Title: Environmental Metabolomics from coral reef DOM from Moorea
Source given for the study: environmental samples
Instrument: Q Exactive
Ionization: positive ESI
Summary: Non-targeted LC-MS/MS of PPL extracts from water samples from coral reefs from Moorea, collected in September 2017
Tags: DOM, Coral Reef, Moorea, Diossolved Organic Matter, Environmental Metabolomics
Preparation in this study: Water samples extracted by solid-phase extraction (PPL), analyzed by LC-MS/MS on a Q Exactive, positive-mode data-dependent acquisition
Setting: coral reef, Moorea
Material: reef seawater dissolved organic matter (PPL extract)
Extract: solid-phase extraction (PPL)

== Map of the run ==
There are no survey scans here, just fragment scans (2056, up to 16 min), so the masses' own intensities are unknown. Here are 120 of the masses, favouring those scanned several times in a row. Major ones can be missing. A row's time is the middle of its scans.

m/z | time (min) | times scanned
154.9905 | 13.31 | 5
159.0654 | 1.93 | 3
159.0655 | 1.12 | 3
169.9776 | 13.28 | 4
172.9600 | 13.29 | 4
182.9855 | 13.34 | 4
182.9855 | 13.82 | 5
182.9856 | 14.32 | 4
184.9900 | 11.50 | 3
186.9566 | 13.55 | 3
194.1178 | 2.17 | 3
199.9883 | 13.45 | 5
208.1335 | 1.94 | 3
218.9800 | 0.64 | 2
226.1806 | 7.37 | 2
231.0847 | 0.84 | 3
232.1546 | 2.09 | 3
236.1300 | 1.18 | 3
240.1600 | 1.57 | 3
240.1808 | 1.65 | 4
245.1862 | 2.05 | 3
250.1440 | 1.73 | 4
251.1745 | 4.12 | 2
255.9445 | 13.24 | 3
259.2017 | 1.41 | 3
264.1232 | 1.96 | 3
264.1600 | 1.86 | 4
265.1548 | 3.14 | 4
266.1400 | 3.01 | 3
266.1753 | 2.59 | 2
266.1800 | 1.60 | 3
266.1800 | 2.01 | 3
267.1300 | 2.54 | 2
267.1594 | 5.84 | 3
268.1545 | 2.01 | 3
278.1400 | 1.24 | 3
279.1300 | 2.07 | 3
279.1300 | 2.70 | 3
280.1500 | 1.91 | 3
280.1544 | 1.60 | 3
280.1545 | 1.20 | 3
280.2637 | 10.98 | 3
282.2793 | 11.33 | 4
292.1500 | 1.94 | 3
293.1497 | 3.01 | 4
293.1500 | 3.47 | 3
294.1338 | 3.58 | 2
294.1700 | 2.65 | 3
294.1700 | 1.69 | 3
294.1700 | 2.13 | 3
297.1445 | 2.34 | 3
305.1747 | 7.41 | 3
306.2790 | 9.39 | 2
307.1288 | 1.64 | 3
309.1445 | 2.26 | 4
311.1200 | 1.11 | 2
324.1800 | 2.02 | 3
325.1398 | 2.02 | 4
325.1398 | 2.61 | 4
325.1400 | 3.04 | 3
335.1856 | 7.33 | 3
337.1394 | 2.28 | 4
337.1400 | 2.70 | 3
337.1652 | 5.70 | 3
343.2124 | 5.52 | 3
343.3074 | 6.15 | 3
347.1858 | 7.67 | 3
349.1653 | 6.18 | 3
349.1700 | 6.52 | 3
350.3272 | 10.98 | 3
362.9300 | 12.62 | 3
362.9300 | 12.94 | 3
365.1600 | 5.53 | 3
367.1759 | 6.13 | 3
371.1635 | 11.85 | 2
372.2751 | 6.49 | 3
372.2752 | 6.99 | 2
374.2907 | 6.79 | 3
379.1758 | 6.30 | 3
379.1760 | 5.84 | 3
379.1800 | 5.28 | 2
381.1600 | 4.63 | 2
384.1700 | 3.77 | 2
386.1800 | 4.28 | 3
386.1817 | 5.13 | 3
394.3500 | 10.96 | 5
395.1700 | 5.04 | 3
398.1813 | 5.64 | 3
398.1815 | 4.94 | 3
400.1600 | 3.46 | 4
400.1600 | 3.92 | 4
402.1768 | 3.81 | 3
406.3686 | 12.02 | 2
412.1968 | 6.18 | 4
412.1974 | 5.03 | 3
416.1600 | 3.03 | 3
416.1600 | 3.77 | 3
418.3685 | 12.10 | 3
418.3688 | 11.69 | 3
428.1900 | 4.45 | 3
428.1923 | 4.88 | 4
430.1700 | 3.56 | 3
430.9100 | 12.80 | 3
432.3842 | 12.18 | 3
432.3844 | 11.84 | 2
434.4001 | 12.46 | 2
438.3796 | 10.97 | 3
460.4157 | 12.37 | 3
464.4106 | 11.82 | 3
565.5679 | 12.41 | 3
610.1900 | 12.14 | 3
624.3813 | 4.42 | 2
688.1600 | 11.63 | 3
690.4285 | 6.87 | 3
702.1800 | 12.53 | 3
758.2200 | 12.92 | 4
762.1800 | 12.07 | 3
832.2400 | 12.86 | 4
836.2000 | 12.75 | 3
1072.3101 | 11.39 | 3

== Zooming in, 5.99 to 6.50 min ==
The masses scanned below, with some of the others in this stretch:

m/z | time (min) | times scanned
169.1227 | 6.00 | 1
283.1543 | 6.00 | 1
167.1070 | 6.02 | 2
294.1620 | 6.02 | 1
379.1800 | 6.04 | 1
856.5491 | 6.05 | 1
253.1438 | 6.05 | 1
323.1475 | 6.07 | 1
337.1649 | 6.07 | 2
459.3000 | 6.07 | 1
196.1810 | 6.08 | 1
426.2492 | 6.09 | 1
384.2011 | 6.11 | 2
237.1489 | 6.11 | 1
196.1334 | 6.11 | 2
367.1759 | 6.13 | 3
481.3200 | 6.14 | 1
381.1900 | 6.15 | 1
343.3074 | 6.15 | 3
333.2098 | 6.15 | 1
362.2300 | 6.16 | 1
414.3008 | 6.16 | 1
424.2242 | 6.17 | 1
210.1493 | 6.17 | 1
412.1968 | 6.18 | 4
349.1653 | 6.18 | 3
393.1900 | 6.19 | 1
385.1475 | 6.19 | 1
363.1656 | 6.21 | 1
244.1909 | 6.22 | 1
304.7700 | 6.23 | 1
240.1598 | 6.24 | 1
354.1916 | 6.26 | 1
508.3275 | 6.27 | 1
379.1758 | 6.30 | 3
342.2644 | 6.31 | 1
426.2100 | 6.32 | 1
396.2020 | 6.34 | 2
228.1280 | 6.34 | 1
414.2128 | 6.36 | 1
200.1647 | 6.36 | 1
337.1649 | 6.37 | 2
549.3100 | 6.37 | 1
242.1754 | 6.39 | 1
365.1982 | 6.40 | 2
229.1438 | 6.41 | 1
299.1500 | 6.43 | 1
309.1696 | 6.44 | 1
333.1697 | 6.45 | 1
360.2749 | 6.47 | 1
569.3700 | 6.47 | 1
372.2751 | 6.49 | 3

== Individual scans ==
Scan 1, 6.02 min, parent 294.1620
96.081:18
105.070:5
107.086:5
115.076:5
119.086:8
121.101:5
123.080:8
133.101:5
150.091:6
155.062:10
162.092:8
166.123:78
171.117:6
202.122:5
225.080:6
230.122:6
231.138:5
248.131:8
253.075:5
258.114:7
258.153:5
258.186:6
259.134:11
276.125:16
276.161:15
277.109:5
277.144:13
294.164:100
By mass alone: 171.117 C13H15+, 166.123 C10H16NO+, 150.091 C9H12NO+, 133.101 C10H13+, 123.080 C8H11O+, 121.101 C9H13+, 119.086 C9H11+, 107.086 C8H11+, 105.070 C8H9+, 96.081 C6H10N+. Tentative formulas, best first: C17H25ClNO+ 0.09. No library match.

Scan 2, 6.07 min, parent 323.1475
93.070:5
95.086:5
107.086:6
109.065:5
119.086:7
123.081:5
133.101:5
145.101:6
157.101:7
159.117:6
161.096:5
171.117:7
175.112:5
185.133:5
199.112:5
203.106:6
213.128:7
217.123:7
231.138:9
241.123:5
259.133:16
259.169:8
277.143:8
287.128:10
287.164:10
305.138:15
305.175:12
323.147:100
Best ion formula, uncertain: C15H24NaO6+. This ion alone may not settle the call. Estimated probability 0.66.
Peak formulas, by exact mass:
- 93.070: C7H9+
- 95.086: C7H11+
- 107.086: C8H11+
- 109.065: C7H9O+
- 119.086: C9H11+
- 123.081: C8H11O+
- 133.101: C10H13+ (loss of C5H11NaO6)
- 145.101: C11H13+
- 157.101: C12H13+
- 159.117: C12H15+
- 161.096: C11H13O+
- 171.117: C13H15+
- 175.112: C12H15O+
- 185.133: C14H17+
- 199.112: C14H15O+
- 203.106: C13H15O2+
- 217.123: C14H17O2+
- 231.138: C15H19O2+
- 323.147: C15H24NaO6+ (precursor)

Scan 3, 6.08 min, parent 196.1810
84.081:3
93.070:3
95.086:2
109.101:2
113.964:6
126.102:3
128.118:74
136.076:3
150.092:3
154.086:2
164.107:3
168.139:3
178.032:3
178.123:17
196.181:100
Precursor loses C5H8 to 128.118. By mass alone: 128.118 C6H14N3+. Tentative formulas, best first: C11H22N3+ 0.20. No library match.

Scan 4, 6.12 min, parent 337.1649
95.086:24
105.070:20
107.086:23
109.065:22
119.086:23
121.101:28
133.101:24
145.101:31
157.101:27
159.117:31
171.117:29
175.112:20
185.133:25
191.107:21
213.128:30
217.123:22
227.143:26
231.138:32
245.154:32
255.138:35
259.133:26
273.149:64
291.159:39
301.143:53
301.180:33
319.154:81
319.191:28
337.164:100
Ion formula C18H25O6+; adduct and structure open. Estimated probability 1.00.
Peak formulas, by exact mass:
- 95.086: C7H11+
- 105.070: C8H9+
- 107.086: C8H11+
- 109.065: C7H9O+
- 119.086: C9H11+
- 121.101: C9H13+
- 133.101: C10H13+
- 145.101: C11H13+ (loss of C7H12O6)
- 157.101: C12H13+ (loss of C6H12O6)
- 159.117: C12H15+ (loss of C6H10O6)
- 171.117: C13H15+ (loss of C5H10O6)
- 175.112: C12H15O+ (loss of C6H10O5)
- 185.133: C14H17+ (loss of C4H8O6)
- 191.107: C12H15O2+ (loss of C6H10O4)
- 213.128: C15H17O+ (loss of C3H8O5)
- 217.123: C14H17O2+ (loss of C4H8O4)
- 227.143: C16H19O+ (loss of C2H6O5)
- 231.138: C15H19O2+ (loss of C3H6O4)
- 245.154: C16H21O2+ (loss of C2H4O4)
- 255.138: C17H19O2+
- 259.133: C16H19O3+ (loss of C2H6O3)
- 273.149: C17H21O3+ (loss of CH2O2 + H2O)
- 291.159: C17H23O4+ (loss of CH2O2)
- 301.143: C18H21O4+ (loss of 2 H2O)
- 319.154: C18H23O5+ (loss of H2O)
- 337.164: C18H25O6+ (precursor)

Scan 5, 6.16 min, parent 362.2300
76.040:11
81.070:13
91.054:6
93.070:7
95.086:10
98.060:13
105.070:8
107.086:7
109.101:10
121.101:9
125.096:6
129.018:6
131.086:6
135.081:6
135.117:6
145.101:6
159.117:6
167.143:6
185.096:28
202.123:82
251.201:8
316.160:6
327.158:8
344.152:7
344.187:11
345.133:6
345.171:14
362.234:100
By mass alone: 167.143 C11H19O+, 159.117 C12H15+, 145.101 C11H13+, 135.117 C10H15+, 135.081 C9H11O+, 131.086 C10H11+, 129.018 C5H5O4+, 125.096 C8H13O+, 121.101 C9H13+, 109.101 C8H13+, 107.086 C8H11+, 105.070 C8H9+, 98.060 C5H8NO+, 95.086 C7H11+, 93.070 C7H9+, 91.054 C7H7+, 81.070 C6H9+, 76.040 C2H6NO2+. No formula scored well. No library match.

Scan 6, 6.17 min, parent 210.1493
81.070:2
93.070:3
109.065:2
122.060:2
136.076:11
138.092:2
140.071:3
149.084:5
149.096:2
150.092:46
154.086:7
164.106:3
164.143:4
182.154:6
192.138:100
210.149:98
Ion C12H20NO2+, likely [M+H]+ of C12H19NO2; structure open. Estimated probability 0.97.
Peak formulas, by exact mass:
- 136.076: C8H10NO+ (loss of C4H10O)
- 150.092: C9H12NO+ (loss of C3H8O)
- 154.086: C8H12NO2+ (loss of C4H8)
- 164.143: C11H18N+ (loss of CH2O2)
- 182.154: C11H20NO+ (loss of CO)
- 192.138: C12H18NO+ (loss of H2O)
- 210.149: C12H20NO2+ (precursor)

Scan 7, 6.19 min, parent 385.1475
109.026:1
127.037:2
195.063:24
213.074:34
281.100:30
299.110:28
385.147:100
Likely CC(O)CC(=O)OC(C)CC(=O)OC(C)CC(=O)OC(C)CC(=O)O (C16H26O9, [M+Na]+). Estimated probability 0.78. Likely class: Carboxylic acids and derivatives.
Peak formulas, by exact mass:
- 127.037: C4H8NaO3+
- 195.063: C8H12NaO4+ (loss of C8H14O5)
- 213.074: C8H14NaO5+ (loss of C8H12O4)
- 281.100: C12H18NaO6+ (loss of C4H8O3)
- 299.110: C12H20NaO7+ (loss of C4H6O2)
- 385.147: C16H26NaO9+ (precursor)
Ranked candidates for C16H26O9 [M+Na]+:
- CC(O)CC(=O)OC(C)CC(=O)OC(C)CC(=O)OC(C)CC(=O)O: 78%
- something else: 22%

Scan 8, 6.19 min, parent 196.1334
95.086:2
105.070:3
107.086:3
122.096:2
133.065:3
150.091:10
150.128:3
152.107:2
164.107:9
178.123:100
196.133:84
Ion formula C11H18NO2+; adduct and structure open. Estimated probability 1.00.
Peak formulas, by exact mass:
- 150.091: C9H12NO+ (loss of C2H6O)
- 164.107: C10H14NO+ (loss of CH4O)
- 178.123: C11H16NO+ (loss of H2O)
- 196.133: C11H18NO2+ (precursor)

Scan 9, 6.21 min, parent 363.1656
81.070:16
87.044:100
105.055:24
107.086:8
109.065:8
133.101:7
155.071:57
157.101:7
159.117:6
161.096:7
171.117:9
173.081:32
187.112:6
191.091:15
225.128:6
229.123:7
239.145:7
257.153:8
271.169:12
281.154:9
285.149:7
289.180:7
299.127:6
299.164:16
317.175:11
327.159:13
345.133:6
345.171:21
Comes out with scan 7, and the two masses fit one molecule, C16H26O9, as [M+Na]+ there and [M+H]+ here. That would make the ion C16H27O9+.
Peak formulas, by exact mass:
- 81.070: C6H9+
- 87.044: C4H7O2+
- 105.055: C4H9O3+
- 107.086: C8H11+
- 109.065: C7H9O+
- 133.101: C10H13+
- 155.071: C8H11O3+
- 157.101: C12H13+
- 159.117: C12H15+
- 161.096: C11H13O+
- 171.117: C13H15+
- 173.081: C8H13O4+ (loss of C8H14O5)
- 187.112: C13H15O+
- 191.091: C8H15O5+ (loss of C8H12O4)
- 229.123: C15H17O2+
Ranked candidates for C16H26O9 [M+H]+:
- CC(O)CC(=O)OC(C)CC(=O)OC(C)CC(=O)OC(C)CC(=O)O: 50%
- something else: 50%

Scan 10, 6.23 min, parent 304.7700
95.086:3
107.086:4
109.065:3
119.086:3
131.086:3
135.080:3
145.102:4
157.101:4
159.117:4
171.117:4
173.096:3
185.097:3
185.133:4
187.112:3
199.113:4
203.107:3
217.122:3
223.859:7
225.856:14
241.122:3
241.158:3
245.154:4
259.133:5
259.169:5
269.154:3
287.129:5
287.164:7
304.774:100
By mass alone: 95.086 C7H11+. No formula scored well. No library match.

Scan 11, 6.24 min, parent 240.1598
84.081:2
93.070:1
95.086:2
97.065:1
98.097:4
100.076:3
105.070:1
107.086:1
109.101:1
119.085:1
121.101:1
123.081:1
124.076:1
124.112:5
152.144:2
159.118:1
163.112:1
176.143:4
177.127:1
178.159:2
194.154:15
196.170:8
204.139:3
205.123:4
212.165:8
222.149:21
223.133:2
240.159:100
Ion formula C13H22NO3+; adduct and structure open. Estimated probability 1.00.
Peak formulas, by exact mass:
- 84.081: C5H10N+ (loss of C8H12O3)
- 93.070: C7H9+ (loss of C6H13NO3)
- 95.086: C7H11+ (loss of C6H11NO3)
- 97.065: C6H9O+ (loss of C7H13NO2)
- 98.097: C6H12N+ (loss of C7H10O3)
- 100.076: C5H10NO+ (loss of C8H12O2)
- 105.070: C8H9+ (loss of C5H13NO3)
- 107.086: C8H11+ (loss of C5H11NO3)
- 109.101: C8H13+ (loss of C5H9NO3)
- 119.085: C9H11+ (loss of C4H11NO3)
- 121.101: C9H13+ (loss of C4H9NO3)
- 123.081: C8H11O+ (loss of C5H11NO2)
- 124.112: C8H14N+ (loss of C5H8O3)
- 152.144: C10H18N+ (loss of C3H4O3)
- 159.118: C12H15+
- 163.112: C11H15O+ (loss of C2H7NO2)
- 176.143: C12H18N+ (loss of CH2O2 + H2O)
- 177.127: C12H17O+ (loss of CH5NO2)
- 178.159: C12H20N+ (loss of CH2O3)
- 194.154: C12H20NO+ (loss of CH2O2)
- 196.170: C12H22NO+ (loss of CO2)
- 204.139: C13H18NO+ (loss of 2 H2O)
- 205.123: C13H17O2+ (loss of H2O + NH3)
- 212.165: C12H22NO2+ (loss of CO)
- 222.149: C13H20NO2+ (loss of H2O)
- 223.133: C13H19O3+ (loss of NH3)
- 240.159: C13H22NO3+ (precursor)

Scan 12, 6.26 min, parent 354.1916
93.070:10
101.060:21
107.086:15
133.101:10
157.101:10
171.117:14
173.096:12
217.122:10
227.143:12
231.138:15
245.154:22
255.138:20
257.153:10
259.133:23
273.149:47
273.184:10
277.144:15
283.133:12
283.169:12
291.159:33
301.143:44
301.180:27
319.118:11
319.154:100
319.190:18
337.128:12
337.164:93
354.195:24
Ion formula C18H28NO6+; adduct and structure open. Estimated probability 1.00.
Peak formulas, by exact mass:
- 93.070: C7H9+
- 101.060: C5H9O2+
- 107.086: C8H11+
- 133.101: C10H13+
- 157.101: C12H13+ (loss of C6H15NO6)
- 171.117: C13H15+ (loss of C5H13NO6)
- 173.096: C12H13O+ (loss of C6H15NO5)
- 217.122: C14H17O2+ (loss of C4H11NO4)
- 227.143: C16H19O+
- 231.138: C15H19O2+ (loss of C3H9NO4)
- 245.154: C16H21O2+ (loss of C2H7NO4)
- 255.138: C17H19O2+
- 257.153: C17H21O2+
- 259.133: C16H19O3+
- 273.149: C17H21O3+
- 277.144: C16H21O4+ (loss of C2H7NO2)
- 283.133: C18H19O3+
- 291.159: C17H23O4+ (loss of CH5NO2)
- 301.143: C18H21O4+ (loss of 2 H2O + NH3)
- 319.154: C18H23O5+ (loss of H2O + NH3)
- 337.164: C18H25O6+ (loss of NH3)
- 354.195: C18H28NO6+ (precursor)

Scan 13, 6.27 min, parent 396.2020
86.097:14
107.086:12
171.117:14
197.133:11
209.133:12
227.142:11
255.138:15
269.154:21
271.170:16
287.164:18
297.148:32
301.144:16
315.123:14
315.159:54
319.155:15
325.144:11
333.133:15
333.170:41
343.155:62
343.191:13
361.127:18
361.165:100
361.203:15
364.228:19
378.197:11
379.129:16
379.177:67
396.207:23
Ion C20H30NO7+, likely [M+NH4]+ of C20H26O7; structure open. Estimated probability 0.95.
Peak formulas, by exact mass:
- 107.086: C8H11+
- 171.117: C13H15+
- 197.133: C15H17+ (loss of C5H13NO7)
- 209.133: C16H17+
- 227.142: C16H19O+ (loss of C4H11NO6)
- 255.138: C17H19O2+
- 269.154: C18H21O2+
- 271.170: C18H23O2+ (loss of C2H7NO5)
- 287.164: C18H23O3+ (loss of C2H7NO4)
- 297.148: C19H21O3+
- 301.144: C18H21O4+
- 315.123: C18H19O5+
- 315.159: C19H23O4+
- 319.155: C18H23O5+ (loss of C2H7NO2)
- 325.144: C20H21O4+
- 333.133: C18H21O6+
- 333.170: C19H25O5+ (loss of CH5NO2)
- 343.155: C20H23O5+ (loss of 2 H2O + NH3)
- 361.165: C20H25O6+ (loss of H2O + NH3)

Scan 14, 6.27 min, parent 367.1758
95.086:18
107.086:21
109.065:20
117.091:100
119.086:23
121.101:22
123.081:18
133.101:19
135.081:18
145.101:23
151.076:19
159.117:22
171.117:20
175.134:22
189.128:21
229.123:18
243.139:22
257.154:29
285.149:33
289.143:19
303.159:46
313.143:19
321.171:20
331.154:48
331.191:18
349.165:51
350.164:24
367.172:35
Ion formula C19H27O7+; adduct and structure open. Estimated probability 1.00.
Peak formulas, by exact mass:
- 95.086: C7H11+
- 107.086: C8H11+
- 109.065: C7H9O+
- 117.091: C6H13O2+
- 119.086: C9H11+
- 121.101: C9H13+
- 123.081: C8H11O+
- 133.101: C10H13+
- 135.081: C9H11O+
- 145.101: C11H13+
- 151.076: C9H11O2+
- 159.117: C12H15+
- 171.117: C13H15+ (loss of C6H12O7)
- 175.134: C9H19O3+ (loss of C10H8O4)
- 189.128: C13H17O+ (loss of C6H10O6)
- 229.123: C15H17O2+ (loss of C4H10O5)
- 243.139: C16H19O2+ (loss of C3H8O5)
- 257.154: C17H21O2+ (loss of C2H6O5)
- 285.149: C18H21O3+
- 289.143: C17H21O4+ (loss of C2H6O3)
- 303.159: C18H23O4+ (loss of CH2O2 + H2O)
- 313.143: C19H21O4+ (loss of 3 H2O)
- 321.171: C18H25O5+ (loss of CH2O2)
- 331.154: C19H23O5+ (loss of 2 H2O)
- 349.165: C19H25O6+ (loss of H2O)
- 367.172: C19H27O7+ (precursor)

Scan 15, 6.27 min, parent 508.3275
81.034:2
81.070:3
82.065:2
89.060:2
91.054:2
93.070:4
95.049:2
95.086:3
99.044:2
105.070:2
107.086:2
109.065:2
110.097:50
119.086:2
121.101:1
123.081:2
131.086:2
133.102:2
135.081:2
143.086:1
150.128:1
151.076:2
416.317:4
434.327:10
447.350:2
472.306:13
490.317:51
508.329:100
Ion formula C28H46NO7+; adduct and structure open. Estimated probability 1.00.
Peak formulas, by exact mass:
- 81.070: C6H9+
- 93.070: C7H9+
- 95.086: C7H11+
- 107.086: C8H11+
- 109.065: C7H9O+
- 110.097: C7H12N+
- 135.081: C9H11O+
- 416.317: C26H42NO3+ (loss of C2H4O4)
- 434.327: C26H44NO4+ (loss of C2H2O3)
- 472.306: C28H42NO5+ (loss of 2 H2O)
- 490.317: C28H44NO6+ (loss of H2O)
- 508.329: C28H46NO7+ (precursor)

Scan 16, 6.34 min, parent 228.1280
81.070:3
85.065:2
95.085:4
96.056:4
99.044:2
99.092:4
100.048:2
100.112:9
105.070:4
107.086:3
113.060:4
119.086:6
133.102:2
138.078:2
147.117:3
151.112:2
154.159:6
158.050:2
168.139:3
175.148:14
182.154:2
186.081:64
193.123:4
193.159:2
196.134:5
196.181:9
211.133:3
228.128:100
Ametryn, CCNc1nc(NC(C)C)nc(SC)n1; C9H17N5S, [M+H]+. No standard was run. Estimated probability 0.97.
Peak formulas, by exact mass:
- 81.070: C6H9+ (loss of C3H9N5S)
- 96.056: C4H6N3+ (loss of C5H12N2S)
- 99.092: C5H11N2+ (loss of C4H7N3S)
- 100.112: C6H14N+ (loss of C3H4N4S)
- 186.081: C6H12N5S+ (loss of C3H6)
- 228.128: C9H18N5S+ (precursor)
Ranked candidates for C9H17N5S [M+H]+:
- Ametryn, CCNc1nc(NC(C)C)nc(SC)n1: 97%
- something else: 3%

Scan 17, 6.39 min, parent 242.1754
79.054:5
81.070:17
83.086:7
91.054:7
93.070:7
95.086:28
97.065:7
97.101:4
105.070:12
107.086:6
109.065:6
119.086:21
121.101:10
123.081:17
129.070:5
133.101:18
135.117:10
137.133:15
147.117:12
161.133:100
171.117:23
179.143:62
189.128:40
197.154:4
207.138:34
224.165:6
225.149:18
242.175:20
Ion formula C13H24NO3+; adduct and structure open. Estimated probability 0.99.
Peak formulas, by exact mass:
- 79.054: C6H7+ (loss of C7H17NO3)
- 81.070: C6H9+ (loss of C7H15NO3)
- 83.086: C6H11+ (loss of C7H13NO3)
- 91.054: C7H7+
- 93.070: C7H9+ (loss of C6H15NO3)
- 95.086: C7H11+ (loss of C6H13NO3)
- 97.065: C6H9O+ (loss of C7H15NO2)
- 105.070: C8H9+
- 107.086: C8H11+ (loss of C5H13NO3)
- 109.065: C7H9O+ (loss of C6H15NO2)
- 119.086: C9H11+
- 121.101: C9H13+ (loss of C4H11NO3)
- 123.081: C8H11O+ (loss of C5H13NO2)
- 129.070: C10H9+
- 133.101: C10H13+
- 135.117: C10H15+ (loss of C3H9NO3)
- 137.133: C10H17+ (loss of C3H7NO3)
- 147.117: C11H15+
- 161.133: C12H17+
- 171.117: C13H15+
- 179.143: C12H19O+ (loss of CH5NO2)
- 189.128: C13H17O+ (loss of 2 H2O + NH3)
- 207.138: C13H19O2+ (loss of H2O + NH3)
- 224.165: C13H22NO2+ (loss of H2O)
- 225.149: C13H21O3+ (loss of NH3)
- 242.175: C13H24NO3+ (precursor)

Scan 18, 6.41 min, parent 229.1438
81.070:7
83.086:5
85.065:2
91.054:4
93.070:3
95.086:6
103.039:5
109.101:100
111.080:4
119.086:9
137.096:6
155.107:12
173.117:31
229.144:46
Ion formula C12H21O4+; adduct and structure open. Estimated probability 1.00.
Peak formulas, by exact mass:
- 81.070: C6H9+ (loss of C6H12O4)
- 83.086: C6H11+ (loss of C6H10O4)
- 91.054: C7H7+
- 95.086: C7H11+ (loss of C5H10O4)
- 103.039: C4H7O3+ (loss of C8H14O)
- 109.101: C8H13+ (loss of C4H8O4)
- 111.080: C7H11O+ (loss of C5H10O3)
- 119.086: C9H11+
- 137.096: C9H13O+ (loss of C3H8O3)
- 155.107: C9H15O2+ (loss of C3H6O2)
- 173.117: C9H17O3+ (loss of C3H4O)
- 229.144: C12H21O4+ (precursor)

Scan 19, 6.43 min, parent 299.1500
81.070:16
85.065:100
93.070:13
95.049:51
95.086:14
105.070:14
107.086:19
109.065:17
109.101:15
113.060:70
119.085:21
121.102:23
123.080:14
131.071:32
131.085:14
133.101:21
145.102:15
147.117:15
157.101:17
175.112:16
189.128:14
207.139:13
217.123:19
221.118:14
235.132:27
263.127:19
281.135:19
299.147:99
Precursor loses C6H12O6 to 119.085. By mass alone: 145.102 C11H13+, 133.101 C10H13+, 131.085 C10H11+, 131.071 C6H11O3+, 123.080 C8H11O+, 121.102 C9H13+, 119.085 C9H11+, 113.060 C6H9O2+, 109.101 C8H13+, 109.065 C7H9O+, 107.086 C8H11+, 105.070 C8H9+, 95.086 C7H11+, 95.049 C6H7O+, 93.070 C7H9+, 85.065 C5H9O+, 81.070 C6H9+. Tentative formulas, best first: C15H23O6+ 0.39. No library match. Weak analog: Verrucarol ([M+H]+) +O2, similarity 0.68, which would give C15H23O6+.

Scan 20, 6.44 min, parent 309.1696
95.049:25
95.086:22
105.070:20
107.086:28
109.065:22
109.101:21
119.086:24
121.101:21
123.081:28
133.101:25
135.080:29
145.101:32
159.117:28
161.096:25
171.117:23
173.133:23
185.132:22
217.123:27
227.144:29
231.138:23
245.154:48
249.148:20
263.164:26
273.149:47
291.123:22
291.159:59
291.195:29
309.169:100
Ion C17H25O5+, likely [M+H]+ of C17H24O5; structure open. Estimated probability 0.86.
Peak formulas, by exact mass:
- 95.049: C6H7O+
- 95.086: C7H11+
- 105.070: C8H9+
- 107.086: C8H11+
- 109.065: C7H9O+
- 109.101: C8H13+
- 119.086: C9H11+ (loss of C8H14O5)
- 121.101: C9H13+ (loss of C8H12O5)
- 123.081: C8H11O+ (loss of C9H14O4)
- 133.101: C10H13+ (loss of C7H12O5)
- 135.080: C9H11O+ (loss of C8H14O4)
- 145.101: C11H13+ (loss of C6H12O5)
- 159.117: C12H15+ (loss of C5H10O5)
- 161.096: C11H13O+ (loss of C6H12O4)
- 171.117: C13H15+ (loss of C4H10O5)
- 173.133: C13H17+ (loss of C4H8O5)
- 185.132: C14H17+ (loss of C3H8O5)
- 217.123: C14H17O2+ (loss of C3H8O3)
- 227.144: C16H19O+
- 231.138: C15H19O2+ (loss of C2H6O3)
- 245.154: C16H21O2+ (loss of CH2O2 + H2O)
- 249.148: C15H21O3+ (loss of C2H4O2)
- 263.164: C16H23O3+ (loss of CH2O2)
- 273.149: C17H21O3+ (loss of 2 H2O)
- 291.159: C17H23O4+ (loss of H2O)
- 309.169: C17H25O5+ (precursor)

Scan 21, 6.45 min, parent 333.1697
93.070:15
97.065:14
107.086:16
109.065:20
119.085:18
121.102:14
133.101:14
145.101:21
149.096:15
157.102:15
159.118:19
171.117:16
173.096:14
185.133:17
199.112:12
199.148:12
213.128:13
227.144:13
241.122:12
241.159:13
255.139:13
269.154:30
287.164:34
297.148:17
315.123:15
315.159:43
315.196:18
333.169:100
Ion formula C19H25O5+; adduct and structure open. Estimated probability 1.00.
Peak formulas, by exact mass:
- 93.070: C7H9+
- 97.065: C6H9O+
- 107.086: C8H11+
- 109.065: C7H9O+
- 119.085: C9H11+
- 121.102: C9H13+
- 133.101: C10H13+
- 145.101: C11H13+ (loss of C8H12O5)
- 149.096: C10H13O+ (loss of C9H12O4)
- 157.102: C12H13+ (loss of C7H12O5)
- 159.118: C12H15+ (loss of C7H10O5)
- 171.117: C13H15+ (loss of C6H10O5)
- 173.096: C12H13O+ (loss of C7H12O4)
- 185.133: C14H17+ (loss of C5H8O5)
- 199.112: C14H15O+ (loss of C5H10O4)
- 199.148: C15H19+ (loss of C4H6O5)
- 213.128: C15H17O+ (loss of C4H8O4)
- 227.144: C16H19O+ (loss of C3H6O4)
- 241.122: C16H17O2+ (loss of C3H8O3)
- 241.159: C17H21O+ (loss of C2H4O4)
- 255.139: C17H19O2+ (loss of C2H6O3)
- 269.154: C18H21O2+ (loss of CH2O2 + H2O)
- 287.164: C18H23O3+ (loss of CH2O2)
- 297.148: C19H21O3+ (loss of 2 H2O)
- 315.159: C19H23O4+ (loss of H2O)
- 333.169: C19H25O5+ (precursor)

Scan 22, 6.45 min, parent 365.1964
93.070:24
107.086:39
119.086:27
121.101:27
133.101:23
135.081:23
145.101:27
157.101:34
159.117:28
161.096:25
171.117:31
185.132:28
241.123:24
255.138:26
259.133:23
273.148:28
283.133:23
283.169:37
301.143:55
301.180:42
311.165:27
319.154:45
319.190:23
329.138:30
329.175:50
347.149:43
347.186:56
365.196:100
Ion C20H29O6+, likely [M+H]+ of C20H28O6; structure open. Estimated probability 0.91.
Peak formulas, by exact mass:
- 93.070: C7H9+
- 107.086: C8H11+
- 119.086: C9H11+
- 121.101: C9H13+
- 133.101: C10H13+
- 135.081: C9H11O+
- 145.101: C11H13+
- 157.101: C12H13+
- 159.117: C12H15+
- 161.096: C11H13O+
- 171.117: C13H15+ (loss of C7H14O6)
- 185.132: C14H17+ (loss of C6H12O6)
- 255.138: C17H19O2+
- 259.133: C16H19O3+ (loss of C4H10O3)
- 273.148: C17H21O3+ (loss of C3H8O3)
- 283.133: C18H19O3+
- 283.169: C19H23O2+
- 301.143: C18H21O4+
- 301.180: C19H25O3+ (loss of CH2O2 + H2O)
- 311.165: C20H23O3+ (loss of 3 H2O)
- 319.154: C18H23O5+ (loss of C2H6O)
- 319.190: C19H27O4+ (loss of CH2O2)
- 329.175: C20H25O4+ (loss of 2 H2O)
- 347.186: C20H27O5+ (loss of H2O)
- 365.196: C20H29O6+ (precursor)
Ranked candidates for C20H28O6 [M+H]+:
- Amarolide, CC1CC(O)C(=O)C2(C)C1CC1OC(=O)CC3C(C)C(=O)C(O)C2C13C: 19%
- something else: 81%

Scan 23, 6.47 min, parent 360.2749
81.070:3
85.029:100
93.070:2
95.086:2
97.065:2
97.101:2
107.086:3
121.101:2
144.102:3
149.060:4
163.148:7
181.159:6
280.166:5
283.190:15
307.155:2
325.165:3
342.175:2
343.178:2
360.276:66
Fragments are those of a acylcarnitine. Mass fits CAR 12:0;O, C19H37NO5, as [M+H]+. Only the carbons, unsaturation and extra oxygens of the chain are known.
Peak formulas, by exact mass:
- 85.029: C4H5O2+
- 149.060: C9H9O2+
- 163.148: C12H19+
- 181.159: C12H21O+ (loss of C7H17NO4)
- 283.190: C16H27O4+
- 360.276: C19H38NO5+ (precursor)

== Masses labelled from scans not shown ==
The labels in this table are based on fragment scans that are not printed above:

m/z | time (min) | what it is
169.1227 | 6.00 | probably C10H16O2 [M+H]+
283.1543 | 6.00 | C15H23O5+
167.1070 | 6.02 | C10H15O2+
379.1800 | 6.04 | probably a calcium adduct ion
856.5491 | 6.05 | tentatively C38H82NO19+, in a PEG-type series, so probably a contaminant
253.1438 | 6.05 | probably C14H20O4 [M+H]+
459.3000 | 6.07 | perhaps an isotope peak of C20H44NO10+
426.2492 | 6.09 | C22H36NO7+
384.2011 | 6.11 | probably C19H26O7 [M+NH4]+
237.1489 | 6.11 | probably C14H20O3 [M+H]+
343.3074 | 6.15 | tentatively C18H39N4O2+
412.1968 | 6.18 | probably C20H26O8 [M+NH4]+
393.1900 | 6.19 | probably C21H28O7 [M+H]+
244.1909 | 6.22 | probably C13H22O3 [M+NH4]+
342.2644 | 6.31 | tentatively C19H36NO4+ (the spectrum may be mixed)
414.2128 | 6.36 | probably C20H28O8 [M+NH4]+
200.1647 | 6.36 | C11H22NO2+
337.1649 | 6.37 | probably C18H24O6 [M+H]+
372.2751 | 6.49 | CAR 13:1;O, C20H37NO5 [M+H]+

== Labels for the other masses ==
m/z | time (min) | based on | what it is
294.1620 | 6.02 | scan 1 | not assigned
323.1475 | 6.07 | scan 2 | tentatively C15H24NaO6+
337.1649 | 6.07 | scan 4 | C18H25O6+
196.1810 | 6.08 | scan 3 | not assigned
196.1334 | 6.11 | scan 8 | C11H18NO2+
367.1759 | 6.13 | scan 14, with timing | probably [M+H]+ of the molecule that gives 384.2011 (C19H26O7)
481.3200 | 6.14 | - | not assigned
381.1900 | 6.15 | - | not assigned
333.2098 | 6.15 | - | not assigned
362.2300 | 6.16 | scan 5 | not assigned
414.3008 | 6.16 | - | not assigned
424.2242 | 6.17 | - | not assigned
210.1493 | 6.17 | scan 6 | probably C12H19NO2 [M+H]+
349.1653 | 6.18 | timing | probably [M+H-H2O]+ of the molecule that gives 384.2011 (C19H26O7)
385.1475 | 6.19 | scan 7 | likely CC(O)CC(=O)OC(C)CC(=O)OC(C)CC(=O)OC(C)CC(=O)O, C16H26O9 [M+Na]+
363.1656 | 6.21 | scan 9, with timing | probably [M+H]+ of the molecule that gives 385.1475 (C16H26O9)
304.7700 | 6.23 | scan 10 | not assigned
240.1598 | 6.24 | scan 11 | C13H22NO3+
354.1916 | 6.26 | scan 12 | C18H28NO6+
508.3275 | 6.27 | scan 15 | C28H46NO7+
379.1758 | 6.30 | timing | probably [M+H-H2O]+ of the molecule that gives 414.2128 (C20H28O8)
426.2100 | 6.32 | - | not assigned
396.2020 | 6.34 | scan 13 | probably C20H26O7 [M+NH4]+
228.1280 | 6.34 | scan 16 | Ametryn, C9H17N5S [M+H]+
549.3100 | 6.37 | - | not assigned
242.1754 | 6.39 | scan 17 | C13H24NO3+
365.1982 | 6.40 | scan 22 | probably C20H28O6 [M+H]+
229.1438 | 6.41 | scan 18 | C12H21O4+
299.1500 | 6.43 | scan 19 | not assigned
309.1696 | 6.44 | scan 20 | probably C17H24O5 [M+H]+
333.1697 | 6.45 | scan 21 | C19H25O5+
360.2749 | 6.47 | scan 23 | CAR 12:0;O, C19H37NO5 [M+H]+
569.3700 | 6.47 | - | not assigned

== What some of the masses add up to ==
- At 6.11 min, 3 masses probably come from one molecule, C19H26O7: 384.2011 [M+NH4]+, 367.1759 [M+H]+ and 349.1653 [M+H-H2O]+.
- At 6.19 min, 2 masses probably come from one molecule, likely CC(O)CC(=O)OC(C)CC(=O)OC(C)CC(=O)OC(C)CC(=O)O (C16H26O9): 385.1475 [M+Na]+ and 363.1656 [M+H]+.
- At 6.36 min, 2 masses probably come from one molecule, C20H28O8: 414.2128 [M+NH4]+ and 379.1758 [M+H-H2O]+.